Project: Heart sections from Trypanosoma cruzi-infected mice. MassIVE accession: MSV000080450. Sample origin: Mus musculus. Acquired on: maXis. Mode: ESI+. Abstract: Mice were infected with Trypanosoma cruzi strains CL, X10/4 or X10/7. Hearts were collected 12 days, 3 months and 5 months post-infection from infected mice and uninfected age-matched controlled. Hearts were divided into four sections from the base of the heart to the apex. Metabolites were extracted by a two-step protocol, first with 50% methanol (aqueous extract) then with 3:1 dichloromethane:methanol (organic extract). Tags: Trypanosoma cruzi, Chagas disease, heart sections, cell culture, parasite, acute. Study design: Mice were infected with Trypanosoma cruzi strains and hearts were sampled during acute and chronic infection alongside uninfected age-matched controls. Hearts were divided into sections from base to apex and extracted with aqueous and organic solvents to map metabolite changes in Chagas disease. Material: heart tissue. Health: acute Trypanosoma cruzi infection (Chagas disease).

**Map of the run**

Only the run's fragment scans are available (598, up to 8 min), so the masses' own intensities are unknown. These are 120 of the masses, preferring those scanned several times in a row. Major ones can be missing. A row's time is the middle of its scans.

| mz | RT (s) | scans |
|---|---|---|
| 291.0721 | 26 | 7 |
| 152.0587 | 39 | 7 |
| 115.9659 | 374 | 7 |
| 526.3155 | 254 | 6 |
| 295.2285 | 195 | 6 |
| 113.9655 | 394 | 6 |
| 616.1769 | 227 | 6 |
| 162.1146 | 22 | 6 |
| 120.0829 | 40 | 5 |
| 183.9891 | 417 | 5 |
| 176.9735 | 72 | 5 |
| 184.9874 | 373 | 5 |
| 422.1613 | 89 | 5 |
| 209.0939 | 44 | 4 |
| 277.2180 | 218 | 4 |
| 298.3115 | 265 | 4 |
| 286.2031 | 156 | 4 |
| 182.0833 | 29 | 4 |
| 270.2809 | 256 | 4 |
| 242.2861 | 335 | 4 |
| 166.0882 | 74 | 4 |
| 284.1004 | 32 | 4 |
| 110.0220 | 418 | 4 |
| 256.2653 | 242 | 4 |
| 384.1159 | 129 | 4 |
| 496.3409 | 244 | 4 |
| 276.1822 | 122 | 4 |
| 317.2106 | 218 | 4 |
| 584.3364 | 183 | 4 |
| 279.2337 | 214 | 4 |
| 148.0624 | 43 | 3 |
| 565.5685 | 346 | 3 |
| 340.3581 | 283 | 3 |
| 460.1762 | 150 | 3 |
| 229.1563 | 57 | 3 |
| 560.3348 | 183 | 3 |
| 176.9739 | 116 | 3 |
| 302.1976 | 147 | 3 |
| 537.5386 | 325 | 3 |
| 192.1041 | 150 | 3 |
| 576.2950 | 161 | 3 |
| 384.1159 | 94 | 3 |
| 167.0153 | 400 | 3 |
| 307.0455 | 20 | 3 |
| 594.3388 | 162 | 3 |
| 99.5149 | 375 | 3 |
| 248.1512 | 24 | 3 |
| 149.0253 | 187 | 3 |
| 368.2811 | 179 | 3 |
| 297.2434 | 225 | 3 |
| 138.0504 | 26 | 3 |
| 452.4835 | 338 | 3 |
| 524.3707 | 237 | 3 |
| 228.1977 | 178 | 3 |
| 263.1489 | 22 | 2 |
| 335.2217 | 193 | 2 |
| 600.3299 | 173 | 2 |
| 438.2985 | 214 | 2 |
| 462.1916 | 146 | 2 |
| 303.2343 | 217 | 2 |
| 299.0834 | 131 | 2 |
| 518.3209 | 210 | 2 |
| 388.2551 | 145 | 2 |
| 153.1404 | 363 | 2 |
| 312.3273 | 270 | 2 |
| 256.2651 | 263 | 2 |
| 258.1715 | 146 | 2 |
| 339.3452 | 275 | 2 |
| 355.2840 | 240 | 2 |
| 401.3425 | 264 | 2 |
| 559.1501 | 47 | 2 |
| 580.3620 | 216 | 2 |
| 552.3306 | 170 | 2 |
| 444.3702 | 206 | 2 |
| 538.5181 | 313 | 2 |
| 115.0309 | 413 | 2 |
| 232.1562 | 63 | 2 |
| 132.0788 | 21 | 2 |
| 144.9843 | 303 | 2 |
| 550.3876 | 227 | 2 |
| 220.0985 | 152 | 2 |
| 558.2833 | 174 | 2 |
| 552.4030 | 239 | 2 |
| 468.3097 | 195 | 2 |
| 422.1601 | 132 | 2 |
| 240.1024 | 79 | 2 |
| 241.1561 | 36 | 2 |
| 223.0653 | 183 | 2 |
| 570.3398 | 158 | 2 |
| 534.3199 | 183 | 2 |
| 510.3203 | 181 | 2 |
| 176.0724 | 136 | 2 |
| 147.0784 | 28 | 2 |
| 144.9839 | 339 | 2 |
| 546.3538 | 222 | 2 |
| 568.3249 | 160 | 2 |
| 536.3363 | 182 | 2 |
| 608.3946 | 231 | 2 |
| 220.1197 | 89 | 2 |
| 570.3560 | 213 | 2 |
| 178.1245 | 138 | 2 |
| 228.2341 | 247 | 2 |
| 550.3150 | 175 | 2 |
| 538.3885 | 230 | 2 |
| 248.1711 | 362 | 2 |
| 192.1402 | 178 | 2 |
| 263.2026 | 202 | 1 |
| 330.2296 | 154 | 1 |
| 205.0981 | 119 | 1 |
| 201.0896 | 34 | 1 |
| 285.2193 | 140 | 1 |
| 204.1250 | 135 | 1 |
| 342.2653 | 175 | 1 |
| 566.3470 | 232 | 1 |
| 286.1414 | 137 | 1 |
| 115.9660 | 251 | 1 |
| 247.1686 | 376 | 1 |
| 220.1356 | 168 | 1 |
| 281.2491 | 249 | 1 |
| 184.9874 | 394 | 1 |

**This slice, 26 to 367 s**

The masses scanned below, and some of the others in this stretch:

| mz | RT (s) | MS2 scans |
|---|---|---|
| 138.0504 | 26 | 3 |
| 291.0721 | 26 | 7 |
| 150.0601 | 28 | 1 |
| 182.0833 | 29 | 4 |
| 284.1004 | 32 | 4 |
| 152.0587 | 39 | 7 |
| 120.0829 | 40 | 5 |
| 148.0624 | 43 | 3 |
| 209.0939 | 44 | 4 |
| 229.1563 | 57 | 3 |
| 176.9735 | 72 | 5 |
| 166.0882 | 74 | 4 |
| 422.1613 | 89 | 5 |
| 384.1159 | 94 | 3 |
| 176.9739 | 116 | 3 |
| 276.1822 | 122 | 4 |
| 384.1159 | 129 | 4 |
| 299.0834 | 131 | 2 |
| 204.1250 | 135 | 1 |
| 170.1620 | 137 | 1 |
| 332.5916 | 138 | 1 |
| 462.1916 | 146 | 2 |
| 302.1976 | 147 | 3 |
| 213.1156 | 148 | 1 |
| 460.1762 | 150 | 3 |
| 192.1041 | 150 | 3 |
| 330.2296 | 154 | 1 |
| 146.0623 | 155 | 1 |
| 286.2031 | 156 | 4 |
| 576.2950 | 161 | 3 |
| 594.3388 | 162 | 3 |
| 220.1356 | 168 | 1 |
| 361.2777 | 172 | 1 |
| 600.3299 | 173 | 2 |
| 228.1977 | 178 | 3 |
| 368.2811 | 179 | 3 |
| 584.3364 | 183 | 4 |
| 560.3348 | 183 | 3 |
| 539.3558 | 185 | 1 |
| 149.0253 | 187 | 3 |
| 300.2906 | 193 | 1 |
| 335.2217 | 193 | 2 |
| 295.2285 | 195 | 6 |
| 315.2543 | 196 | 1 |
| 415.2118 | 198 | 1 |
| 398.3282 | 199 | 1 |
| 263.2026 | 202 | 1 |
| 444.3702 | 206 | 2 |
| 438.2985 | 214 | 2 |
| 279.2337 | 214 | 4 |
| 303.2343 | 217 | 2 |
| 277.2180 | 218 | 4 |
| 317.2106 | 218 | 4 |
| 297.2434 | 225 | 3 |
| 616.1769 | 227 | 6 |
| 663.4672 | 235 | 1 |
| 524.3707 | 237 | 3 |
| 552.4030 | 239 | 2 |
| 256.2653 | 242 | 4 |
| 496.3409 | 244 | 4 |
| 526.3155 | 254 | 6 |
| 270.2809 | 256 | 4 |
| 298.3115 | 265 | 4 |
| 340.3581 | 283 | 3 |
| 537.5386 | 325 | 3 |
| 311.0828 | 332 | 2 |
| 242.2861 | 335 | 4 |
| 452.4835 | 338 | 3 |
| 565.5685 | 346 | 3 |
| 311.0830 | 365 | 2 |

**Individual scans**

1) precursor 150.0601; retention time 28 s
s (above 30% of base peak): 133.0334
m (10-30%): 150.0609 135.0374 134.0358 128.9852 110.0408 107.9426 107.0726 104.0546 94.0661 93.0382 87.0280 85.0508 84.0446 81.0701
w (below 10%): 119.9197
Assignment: Tentative composition C5H12NO2S+.

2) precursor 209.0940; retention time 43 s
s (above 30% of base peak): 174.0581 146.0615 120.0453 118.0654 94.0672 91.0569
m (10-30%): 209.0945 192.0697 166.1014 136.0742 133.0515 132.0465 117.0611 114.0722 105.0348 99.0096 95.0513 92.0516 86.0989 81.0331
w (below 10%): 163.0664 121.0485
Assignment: The ion is C10H13N2O3+. A better scan would help confirm this.

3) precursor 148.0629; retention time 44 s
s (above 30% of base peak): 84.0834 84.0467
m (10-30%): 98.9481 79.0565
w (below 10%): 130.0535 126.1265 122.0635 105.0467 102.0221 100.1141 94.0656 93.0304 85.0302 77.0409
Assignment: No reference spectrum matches. Formula: undetermined. Losses from the precursor: CH2O2 + H2O to 84.0467. Fragments with one fitting formula: 94.0656 C6H8N+.

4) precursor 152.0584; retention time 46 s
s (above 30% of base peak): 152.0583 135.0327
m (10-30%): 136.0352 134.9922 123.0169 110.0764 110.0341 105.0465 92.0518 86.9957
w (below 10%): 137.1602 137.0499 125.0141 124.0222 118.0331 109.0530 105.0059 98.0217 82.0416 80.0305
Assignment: The ion is C5H6N5O+. A better scan would help confirm this.

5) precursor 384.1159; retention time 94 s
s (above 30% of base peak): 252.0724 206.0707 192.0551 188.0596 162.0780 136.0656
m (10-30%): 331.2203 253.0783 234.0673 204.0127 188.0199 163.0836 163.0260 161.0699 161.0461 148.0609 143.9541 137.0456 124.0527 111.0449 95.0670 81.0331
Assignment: Assigned ions: 206.0707 C13H8N3+, 162.0780 C7H8N5+, 111.0449 C6H7O2+. [M+H]+ of C14H17N5O8, probably S-N6-succinyladenosine, O=C(O)CC(Nc1ncnc2c1ncn2C1OC(CO)C(O)C1O)C(=O)O.
Possible structures for C14H17N5O8 [M+H]+ (probability):
0.78 S-N6-succinyladenosine, O=C(O)CC(Nc1ncnc2c1ncn2C1OC(CO)C(O)C1O)C(=O)O
0.22 something else

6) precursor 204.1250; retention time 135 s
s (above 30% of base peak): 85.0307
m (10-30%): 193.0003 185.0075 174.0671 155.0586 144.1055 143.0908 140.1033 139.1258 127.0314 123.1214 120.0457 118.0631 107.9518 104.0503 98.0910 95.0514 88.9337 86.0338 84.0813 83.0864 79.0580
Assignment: Assigned ions: 120.0457 C7H6NO+, 104.0503 C7H6N+, 84.0813 C5H10N+, 83.0864 C6H11+. Tentative composition C9H18NO4+. Much of the strong signal is not assigned to this ion.

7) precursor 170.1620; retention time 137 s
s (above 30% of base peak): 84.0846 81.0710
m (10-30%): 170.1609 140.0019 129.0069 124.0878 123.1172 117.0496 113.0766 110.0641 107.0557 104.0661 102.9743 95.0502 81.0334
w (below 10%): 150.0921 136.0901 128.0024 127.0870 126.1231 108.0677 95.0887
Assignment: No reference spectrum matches. Formula: undetermined.

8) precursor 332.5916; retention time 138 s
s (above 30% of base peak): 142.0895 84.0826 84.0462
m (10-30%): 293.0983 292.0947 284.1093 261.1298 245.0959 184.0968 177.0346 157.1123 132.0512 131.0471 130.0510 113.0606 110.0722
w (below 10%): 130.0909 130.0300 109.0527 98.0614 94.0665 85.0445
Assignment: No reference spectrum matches. Formula: undetermined. Fragments with one fitting formula: 98.0614 C5H8NO+, 94.0665 C6H8N+.

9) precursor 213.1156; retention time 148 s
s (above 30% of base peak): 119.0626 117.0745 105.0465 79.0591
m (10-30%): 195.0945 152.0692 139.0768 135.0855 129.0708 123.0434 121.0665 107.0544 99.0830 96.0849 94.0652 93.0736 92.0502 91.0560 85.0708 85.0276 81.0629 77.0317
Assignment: Tentative composition C12H13N4+. A better scan would help confirm this. Much of the strong signal is not assigned to this ion.

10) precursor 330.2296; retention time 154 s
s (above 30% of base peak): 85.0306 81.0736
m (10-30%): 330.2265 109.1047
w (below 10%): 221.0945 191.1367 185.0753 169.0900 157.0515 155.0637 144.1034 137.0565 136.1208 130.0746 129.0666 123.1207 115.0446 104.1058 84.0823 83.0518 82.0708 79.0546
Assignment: Tentative composition C17H32NO5+. A better scan would help confirm this. Much of the strong signal is not assigned to this ion.

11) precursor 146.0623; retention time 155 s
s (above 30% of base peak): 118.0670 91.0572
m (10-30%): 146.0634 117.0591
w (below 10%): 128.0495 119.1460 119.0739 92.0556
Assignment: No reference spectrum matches. Tentative formulas, best first: C6H12NOS+ 0.66. Under C6H12NOS+: fragments: 118.0670 C5H12NS+, 91.0572 C4H11S+. Losses from the precursor: CO to 118.0670.

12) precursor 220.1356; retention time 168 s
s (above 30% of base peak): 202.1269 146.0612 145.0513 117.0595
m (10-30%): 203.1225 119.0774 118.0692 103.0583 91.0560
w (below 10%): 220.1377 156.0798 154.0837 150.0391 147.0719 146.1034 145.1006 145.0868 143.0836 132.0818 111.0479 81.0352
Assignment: The ion is C13H18NO2+. A better scan would help confirm this.

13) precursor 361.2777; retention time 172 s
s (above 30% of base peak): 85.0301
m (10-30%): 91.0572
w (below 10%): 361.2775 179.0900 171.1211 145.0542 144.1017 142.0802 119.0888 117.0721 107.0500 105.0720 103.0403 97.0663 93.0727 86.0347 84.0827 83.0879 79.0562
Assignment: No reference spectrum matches. Tentative formulas, best first: C20H41O3S+ 0.24; C23H37O3+ 0.14. Fragments with one fitting formula: 85.0301 C4H5O2+.

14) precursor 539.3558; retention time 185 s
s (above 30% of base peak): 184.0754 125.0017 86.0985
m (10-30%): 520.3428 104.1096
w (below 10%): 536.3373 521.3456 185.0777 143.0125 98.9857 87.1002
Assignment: Likely the lipid LPC 18:1;O or its isomer PC O-18:1;O (C26H52NO8P, [M+H]+). The selected precursor is its M+1 isotope peak.

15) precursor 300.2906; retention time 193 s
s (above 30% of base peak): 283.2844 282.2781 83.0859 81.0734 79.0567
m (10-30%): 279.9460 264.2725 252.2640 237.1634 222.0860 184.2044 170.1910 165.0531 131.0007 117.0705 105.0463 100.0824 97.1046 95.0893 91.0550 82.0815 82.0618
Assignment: Fragment formulas: 282.2781 C18H36NO+, 184.2044 C12H26N+, 170.1910 C11H24N+, 91.0550 C7H7+, 83.0859 C6H11+. The ion is C18H38NO2+. Much of the strong signal is not assigned to this ion.

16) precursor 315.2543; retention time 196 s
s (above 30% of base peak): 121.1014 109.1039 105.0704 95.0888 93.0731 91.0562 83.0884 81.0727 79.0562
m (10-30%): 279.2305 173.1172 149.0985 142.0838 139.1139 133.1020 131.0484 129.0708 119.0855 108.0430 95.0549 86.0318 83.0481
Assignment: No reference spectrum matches. Formula: undetermined. Losses from the precursor: 2 H2O to 279.2305. Fragments with one fitting formula: 105.0704 C8H9+.

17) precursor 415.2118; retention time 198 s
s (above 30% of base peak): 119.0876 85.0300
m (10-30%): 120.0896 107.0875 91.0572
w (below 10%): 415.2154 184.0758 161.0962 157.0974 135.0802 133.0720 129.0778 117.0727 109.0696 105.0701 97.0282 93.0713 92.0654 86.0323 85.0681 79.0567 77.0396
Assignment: Assigned ions: 105.0701 C8H9+, 85.0300 C4H5O2+. Ion C22H32NaO6+, likely [M+Na]+ of C22H32O6; structure open. Much of the strong signal is not assigned to this ion.

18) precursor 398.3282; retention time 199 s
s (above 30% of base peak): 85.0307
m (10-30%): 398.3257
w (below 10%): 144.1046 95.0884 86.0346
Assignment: The ion is C23H44NO4+. A better scan would help confirm this. Much of the strong signal is not assigned to this ion.

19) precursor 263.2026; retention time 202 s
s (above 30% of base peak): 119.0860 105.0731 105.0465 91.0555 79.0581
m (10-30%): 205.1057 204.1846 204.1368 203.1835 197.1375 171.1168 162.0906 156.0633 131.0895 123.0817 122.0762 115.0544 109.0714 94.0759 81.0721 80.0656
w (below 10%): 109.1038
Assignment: The ion is C17H27O2+. A better scan would help confirm this. Much of the strong signal is not assigned to this ion.

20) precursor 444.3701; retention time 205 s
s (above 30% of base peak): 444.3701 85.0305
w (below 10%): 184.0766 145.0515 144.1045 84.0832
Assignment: Tentative composition C25H50NO5+. A better scan would help confirm this. Much of the strong signal is not assigned to this ion.

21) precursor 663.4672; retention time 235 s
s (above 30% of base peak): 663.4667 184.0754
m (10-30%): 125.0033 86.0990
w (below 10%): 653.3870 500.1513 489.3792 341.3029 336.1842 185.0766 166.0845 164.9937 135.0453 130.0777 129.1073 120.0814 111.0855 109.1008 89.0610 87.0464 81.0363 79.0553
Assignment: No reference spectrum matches. Formula: undetermined. Fragments with one fitting formula: 120.0814 C8H10N+, 89.0610 C4H9O2+, 79.0553 C6H7+.

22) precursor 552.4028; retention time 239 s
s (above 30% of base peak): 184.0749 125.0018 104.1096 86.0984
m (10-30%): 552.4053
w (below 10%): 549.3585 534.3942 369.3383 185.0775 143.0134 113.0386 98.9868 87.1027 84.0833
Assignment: Assigned ions: 534.3942 C28H57NO6P+, 369.3383 C23H45O3+. Ion C28H59NO7P+, likely [M+H]+ of C28H58NO7P; structure open. Likely class: Glycerophospholipids.

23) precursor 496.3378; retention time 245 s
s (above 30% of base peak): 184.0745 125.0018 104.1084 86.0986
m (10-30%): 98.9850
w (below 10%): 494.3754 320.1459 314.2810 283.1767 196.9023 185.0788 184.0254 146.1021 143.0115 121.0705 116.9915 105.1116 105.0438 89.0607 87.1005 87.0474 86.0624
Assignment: The ion is C24H51NO7P+. A better scan would help confirm this.

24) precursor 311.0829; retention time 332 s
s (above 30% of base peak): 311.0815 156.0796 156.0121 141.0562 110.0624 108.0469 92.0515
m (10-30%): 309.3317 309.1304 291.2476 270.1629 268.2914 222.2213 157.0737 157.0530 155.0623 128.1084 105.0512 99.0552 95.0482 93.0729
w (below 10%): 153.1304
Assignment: Assigned ions: 156.0796 C11H10N+, 156.0121 C6H6NO2S+, 108.0469 C3H10NOS+, 92.0515 C3H10NS+. Tentatively Sulfadimethoxine, COc1cc(NS(=O)(=O)c2ccc(N)cc2)nc(OC)n1 (C12H14N4O4S, [M+H]+). Likely class: Benzene and substituted derivatives.
Possible structures for C12H14N4O4S [M+H]+ (probability):
0.58 Sulfadimethoxine, COc1cc(NS(=O)(=O)c2ccc(N)cc2)nc(OC)n1
0.12 Sulfadoxine, COc1ncnc(NS(=O)(=O)c2ccc(N)cc2)c1OC
0.07 sulphamoprine, COc1cc(OC)nc(NS(=O)(=O)c2ccc(N)cc2)n1
0.23 something else

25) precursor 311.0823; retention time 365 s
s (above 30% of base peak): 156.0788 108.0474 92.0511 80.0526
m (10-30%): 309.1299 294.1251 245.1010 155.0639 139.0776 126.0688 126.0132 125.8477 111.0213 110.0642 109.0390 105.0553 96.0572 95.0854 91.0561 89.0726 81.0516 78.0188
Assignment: Peaks explained: 245.1010 C12H13N4O2+, 108.0474 C3H10NOS+, 92.0511 C6H6N+. [M+H]+ of C12H14N4O4S, probably Sulfadimethoxine, COc1cc(NS(=O)(=O)c2ccc(N)cc2)nc(OC)n1. Likely class: Benzene and substituted derivatives.
Possible structures for C12H14N4O4S [M+H]+ (probability):
0.79 Sulfadimethoxine, COc1cc(NS(=O)(=O)c2ccc(N)cc2)nc(OC)n1
0.07 sulphamoprine, COc1cc(OC)nc(NS(=O)(=O)c2ccc(N)cc2)n1
0.05 Sulfadoxine, COc1ncnc(NS(=O)(=O)c2ccc(N)cc2)c1OC
0.09 something else

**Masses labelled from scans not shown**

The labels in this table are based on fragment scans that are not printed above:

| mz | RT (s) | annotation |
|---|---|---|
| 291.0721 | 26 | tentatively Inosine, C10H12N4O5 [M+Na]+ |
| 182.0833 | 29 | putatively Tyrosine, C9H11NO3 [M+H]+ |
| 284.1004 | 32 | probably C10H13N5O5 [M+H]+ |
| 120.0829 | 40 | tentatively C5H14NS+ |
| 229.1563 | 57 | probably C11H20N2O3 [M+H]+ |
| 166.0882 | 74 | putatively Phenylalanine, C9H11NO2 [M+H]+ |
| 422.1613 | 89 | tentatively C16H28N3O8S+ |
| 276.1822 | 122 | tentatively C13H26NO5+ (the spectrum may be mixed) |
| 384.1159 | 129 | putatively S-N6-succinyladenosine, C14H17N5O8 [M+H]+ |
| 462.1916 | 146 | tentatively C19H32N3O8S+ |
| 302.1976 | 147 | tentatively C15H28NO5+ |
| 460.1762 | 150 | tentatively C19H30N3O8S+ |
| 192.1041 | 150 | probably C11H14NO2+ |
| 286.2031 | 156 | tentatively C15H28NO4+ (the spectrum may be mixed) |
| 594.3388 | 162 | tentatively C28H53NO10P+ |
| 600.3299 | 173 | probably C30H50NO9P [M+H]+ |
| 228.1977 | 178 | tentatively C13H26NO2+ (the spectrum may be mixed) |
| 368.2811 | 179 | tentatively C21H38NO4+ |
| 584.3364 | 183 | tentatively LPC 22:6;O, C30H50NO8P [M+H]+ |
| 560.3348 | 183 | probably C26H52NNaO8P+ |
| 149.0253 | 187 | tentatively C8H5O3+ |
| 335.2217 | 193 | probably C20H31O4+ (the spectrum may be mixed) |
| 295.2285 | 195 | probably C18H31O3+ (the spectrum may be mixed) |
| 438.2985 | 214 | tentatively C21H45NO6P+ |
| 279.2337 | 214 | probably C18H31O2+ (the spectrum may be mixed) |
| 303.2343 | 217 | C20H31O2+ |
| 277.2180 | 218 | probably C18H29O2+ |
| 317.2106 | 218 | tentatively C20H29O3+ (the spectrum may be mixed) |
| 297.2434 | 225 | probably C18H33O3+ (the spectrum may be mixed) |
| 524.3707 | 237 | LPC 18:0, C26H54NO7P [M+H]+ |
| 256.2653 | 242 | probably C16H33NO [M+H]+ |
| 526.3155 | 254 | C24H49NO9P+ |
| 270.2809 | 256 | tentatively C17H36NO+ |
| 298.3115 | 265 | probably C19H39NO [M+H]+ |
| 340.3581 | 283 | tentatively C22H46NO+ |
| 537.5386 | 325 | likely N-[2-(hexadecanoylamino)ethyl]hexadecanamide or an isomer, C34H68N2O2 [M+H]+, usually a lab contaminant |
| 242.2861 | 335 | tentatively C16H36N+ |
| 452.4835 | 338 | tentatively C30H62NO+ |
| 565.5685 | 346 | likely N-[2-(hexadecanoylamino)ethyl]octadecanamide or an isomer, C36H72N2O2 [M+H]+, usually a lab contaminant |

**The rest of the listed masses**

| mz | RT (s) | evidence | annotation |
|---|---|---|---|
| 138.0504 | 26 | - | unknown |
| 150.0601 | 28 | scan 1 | tentatively C5H12NO2S+ |
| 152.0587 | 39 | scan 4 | probably C5H6N5O+ |
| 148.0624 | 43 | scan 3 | unknown |
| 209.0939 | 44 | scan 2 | probably C10H13N2O3+ |
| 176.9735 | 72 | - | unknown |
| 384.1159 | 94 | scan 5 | likely S-N6-succinyladenosine, C14H17N5O8 [M+H]+ |
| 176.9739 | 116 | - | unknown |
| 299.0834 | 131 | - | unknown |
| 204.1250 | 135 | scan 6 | tentatively C9H18NO4+ (the spectrum may be mixed) |
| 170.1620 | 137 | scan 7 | unknown |
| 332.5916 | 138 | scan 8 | unknown |
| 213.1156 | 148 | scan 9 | tentatively C12H13N4+ (the spectrum may be mixed) |
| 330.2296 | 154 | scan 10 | tentatively C17H32NO5+ (the spectrum may be mixed) |
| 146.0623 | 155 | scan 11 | unknown |
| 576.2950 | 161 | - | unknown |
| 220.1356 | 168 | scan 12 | probably C13H18NO2+ |
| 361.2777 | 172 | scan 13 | unknown |
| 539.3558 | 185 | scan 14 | perhaps an isotope peak of C26H53NO8P+ |
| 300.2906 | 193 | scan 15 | probably C18H38NO2+ (the spectrum may be mixed) |
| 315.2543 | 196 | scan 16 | unknown |
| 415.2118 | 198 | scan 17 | probably C22H32O6 [M+Na]+ (the spectrum may be mixed) |
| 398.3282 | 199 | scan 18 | probably C23H44NO4+ (the spectrum may be mixed) |
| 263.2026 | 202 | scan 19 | probably C17H27O2+ (the spectrum may be mixed) |
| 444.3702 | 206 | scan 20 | tentatively C25H50NO5+ (the spectrum may be mixed) |
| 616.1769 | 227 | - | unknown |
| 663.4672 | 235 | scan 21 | unknown |
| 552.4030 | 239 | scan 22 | probably C28H58NO7P [M+H]+ |
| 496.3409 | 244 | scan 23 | probably C24H51NO7P+ |
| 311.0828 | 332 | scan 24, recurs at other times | tentatively Sulfadimethoxine, C12H14N4O4S [M+H]+, often an added standard (perhaps background, or a peak's tail) |
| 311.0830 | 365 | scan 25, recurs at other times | likely Sulfadimethoxine, C12H14N4O4S [M+H]+, often an added standard (perhaps background, or a peak's tail) |